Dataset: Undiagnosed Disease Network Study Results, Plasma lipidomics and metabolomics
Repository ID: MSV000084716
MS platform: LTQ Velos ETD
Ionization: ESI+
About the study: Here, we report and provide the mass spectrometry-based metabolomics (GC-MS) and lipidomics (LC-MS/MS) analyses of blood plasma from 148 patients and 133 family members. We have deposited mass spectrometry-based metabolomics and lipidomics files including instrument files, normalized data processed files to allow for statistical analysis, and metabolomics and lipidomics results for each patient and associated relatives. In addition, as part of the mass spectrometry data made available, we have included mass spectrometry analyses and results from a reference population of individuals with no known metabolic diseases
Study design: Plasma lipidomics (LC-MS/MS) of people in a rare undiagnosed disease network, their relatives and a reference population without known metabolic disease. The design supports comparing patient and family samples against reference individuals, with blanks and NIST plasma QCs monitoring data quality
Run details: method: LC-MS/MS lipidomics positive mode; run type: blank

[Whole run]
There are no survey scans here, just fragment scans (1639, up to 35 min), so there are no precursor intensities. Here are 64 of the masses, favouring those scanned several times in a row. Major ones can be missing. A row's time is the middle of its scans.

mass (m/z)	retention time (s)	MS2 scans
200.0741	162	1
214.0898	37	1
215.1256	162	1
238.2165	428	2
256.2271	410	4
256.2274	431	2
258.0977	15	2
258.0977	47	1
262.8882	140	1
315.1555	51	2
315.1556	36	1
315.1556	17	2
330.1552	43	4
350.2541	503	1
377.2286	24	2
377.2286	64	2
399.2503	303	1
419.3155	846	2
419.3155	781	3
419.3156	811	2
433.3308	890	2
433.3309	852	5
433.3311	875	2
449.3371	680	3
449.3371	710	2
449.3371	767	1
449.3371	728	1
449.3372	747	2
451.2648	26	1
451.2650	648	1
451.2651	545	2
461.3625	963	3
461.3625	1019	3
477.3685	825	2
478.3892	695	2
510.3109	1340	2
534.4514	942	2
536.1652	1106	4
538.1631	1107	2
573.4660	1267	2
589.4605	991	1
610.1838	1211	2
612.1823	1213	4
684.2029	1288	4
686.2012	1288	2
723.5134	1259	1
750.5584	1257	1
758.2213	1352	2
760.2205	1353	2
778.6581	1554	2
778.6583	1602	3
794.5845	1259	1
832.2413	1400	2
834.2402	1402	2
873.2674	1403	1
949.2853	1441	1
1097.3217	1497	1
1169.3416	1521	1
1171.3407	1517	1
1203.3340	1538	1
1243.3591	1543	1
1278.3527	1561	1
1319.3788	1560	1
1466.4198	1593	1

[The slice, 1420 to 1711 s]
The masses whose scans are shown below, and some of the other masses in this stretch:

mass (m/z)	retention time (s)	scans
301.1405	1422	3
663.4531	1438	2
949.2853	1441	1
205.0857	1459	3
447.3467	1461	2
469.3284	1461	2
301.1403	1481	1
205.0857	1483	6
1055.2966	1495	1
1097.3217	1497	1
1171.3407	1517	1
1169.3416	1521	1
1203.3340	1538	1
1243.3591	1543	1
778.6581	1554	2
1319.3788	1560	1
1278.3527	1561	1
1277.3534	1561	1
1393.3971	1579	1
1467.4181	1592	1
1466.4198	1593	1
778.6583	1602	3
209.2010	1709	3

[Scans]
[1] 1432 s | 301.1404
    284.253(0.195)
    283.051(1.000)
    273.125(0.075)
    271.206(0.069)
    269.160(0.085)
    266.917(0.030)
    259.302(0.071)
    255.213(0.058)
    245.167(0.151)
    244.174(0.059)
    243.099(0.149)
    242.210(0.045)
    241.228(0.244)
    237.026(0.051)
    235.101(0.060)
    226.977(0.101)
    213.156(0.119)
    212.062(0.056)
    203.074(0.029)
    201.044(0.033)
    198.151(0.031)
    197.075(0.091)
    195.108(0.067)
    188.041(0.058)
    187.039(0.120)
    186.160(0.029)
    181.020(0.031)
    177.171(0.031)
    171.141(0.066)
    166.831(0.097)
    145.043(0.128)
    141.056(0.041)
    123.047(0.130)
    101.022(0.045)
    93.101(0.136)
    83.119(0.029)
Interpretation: The ion is C16H22NaO4+. This ion alone may not settle the call. Some main peaks are unassigned, so the spectrum may be mixed.

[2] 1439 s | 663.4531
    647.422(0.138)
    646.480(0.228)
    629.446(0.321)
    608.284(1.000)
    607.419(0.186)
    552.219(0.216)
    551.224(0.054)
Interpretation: The ion is C42H64O4P+. A better scan would help confirm this. Some main peaks are unassigned, so the spectrum may be mixed.

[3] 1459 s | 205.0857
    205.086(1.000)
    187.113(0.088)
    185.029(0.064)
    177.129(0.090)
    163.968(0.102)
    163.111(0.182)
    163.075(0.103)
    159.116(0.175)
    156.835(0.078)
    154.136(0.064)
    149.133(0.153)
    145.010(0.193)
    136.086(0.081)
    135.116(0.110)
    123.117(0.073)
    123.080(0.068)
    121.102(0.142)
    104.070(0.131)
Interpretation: Ion formula probably C12H13O3+. A better scan would help confirm this.

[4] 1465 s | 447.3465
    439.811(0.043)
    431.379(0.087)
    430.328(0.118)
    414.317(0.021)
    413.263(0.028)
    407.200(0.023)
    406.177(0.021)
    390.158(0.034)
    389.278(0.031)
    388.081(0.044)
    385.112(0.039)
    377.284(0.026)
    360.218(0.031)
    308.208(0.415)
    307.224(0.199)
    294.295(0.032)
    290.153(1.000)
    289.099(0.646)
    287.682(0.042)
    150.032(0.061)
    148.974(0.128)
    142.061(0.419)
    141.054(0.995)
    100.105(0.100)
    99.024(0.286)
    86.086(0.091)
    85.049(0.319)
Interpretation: Ion formula probably C28H47O4+.

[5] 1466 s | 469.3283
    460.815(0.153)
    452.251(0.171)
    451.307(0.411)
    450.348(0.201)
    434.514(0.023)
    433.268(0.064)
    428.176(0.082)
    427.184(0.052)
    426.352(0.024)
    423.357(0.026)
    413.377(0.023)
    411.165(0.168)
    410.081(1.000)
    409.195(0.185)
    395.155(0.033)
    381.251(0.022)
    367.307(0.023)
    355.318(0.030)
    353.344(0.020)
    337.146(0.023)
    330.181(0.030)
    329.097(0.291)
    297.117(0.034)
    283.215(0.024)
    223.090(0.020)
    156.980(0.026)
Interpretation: Ion formula probably C28H46NaO4+. This ion alone may not settle the call. Some main peaks are unassigned, so the spectrum may be mixed.

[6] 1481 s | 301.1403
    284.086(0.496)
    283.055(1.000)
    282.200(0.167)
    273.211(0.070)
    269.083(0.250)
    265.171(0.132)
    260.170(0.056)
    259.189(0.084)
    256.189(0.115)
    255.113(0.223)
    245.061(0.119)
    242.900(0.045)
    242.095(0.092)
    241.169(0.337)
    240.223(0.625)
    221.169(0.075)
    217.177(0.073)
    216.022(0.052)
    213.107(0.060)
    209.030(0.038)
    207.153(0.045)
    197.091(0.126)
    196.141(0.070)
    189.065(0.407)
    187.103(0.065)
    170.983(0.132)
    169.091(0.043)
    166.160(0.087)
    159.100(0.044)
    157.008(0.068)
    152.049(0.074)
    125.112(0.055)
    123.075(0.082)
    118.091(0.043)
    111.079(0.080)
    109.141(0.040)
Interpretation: Ion formula probably C16H22NaO4+. A better scan would help confirm this. Some main peaks are unassigned, so the spectrum may be mixed.

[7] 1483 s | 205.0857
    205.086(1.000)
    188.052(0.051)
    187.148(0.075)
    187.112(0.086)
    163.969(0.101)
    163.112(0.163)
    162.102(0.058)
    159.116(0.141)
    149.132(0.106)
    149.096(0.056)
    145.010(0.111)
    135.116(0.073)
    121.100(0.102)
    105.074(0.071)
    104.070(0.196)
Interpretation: Ion formula probably C12H13O3+. A better scan would help confirm this.

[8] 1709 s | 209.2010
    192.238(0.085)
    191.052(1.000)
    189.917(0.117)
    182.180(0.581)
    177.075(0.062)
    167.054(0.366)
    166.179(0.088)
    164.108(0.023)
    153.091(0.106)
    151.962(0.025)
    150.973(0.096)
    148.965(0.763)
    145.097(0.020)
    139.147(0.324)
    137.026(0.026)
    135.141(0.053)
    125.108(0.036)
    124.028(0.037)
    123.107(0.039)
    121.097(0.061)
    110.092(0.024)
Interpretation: Likely siloxane background ion. A better scan would help confirm this.

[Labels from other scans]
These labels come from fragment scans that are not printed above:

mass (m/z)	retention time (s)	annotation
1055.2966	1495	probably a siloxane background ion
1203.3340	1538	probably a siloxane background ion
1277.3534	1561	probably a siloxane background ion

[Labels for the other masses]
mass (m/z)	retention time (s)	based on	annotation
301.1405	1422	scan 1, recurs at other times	probably C16H22NaO4+ (the spectrum may be mixed) (perhaps background, or a peak's tail)
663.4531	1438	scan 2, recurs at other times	probably C42H64O4P+ (the spectrum may be mixed) (perhaps background, or a peak's tail)
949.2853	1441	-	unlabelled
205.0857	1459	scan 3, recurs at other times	tentatively C12H13O3+ (perhaps background, or a peak's tail)
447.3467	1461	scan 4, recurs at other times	tentatively C28H47O4+ (perhaps background, or a peak's tail)
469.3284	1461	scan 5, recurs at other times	tentatively C28H46NaO4+ (the spectrum may be mixed) (perhaps background, or a peak's tail)
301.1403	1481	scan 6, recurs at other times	tentatively C16H22NaO4+ (the spectrum may be mixed) (perhaps background, or a peak's tail)
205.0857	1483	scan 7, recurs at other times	tentatively C12H13O3+ (perhaps background, or a peak's tail)
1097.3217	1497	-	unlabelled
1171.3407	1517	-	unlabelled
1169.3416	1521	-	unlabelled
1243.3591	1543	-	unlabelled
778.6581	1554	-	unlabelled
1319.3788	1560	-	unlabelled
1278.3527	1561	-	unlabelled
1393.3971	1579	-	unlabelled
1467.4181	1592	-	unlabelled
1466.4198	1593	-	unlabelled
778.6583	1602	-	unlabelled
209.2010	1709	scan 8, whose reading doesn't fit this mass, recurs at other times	unlabelled (perhaps background, or a peak's tail)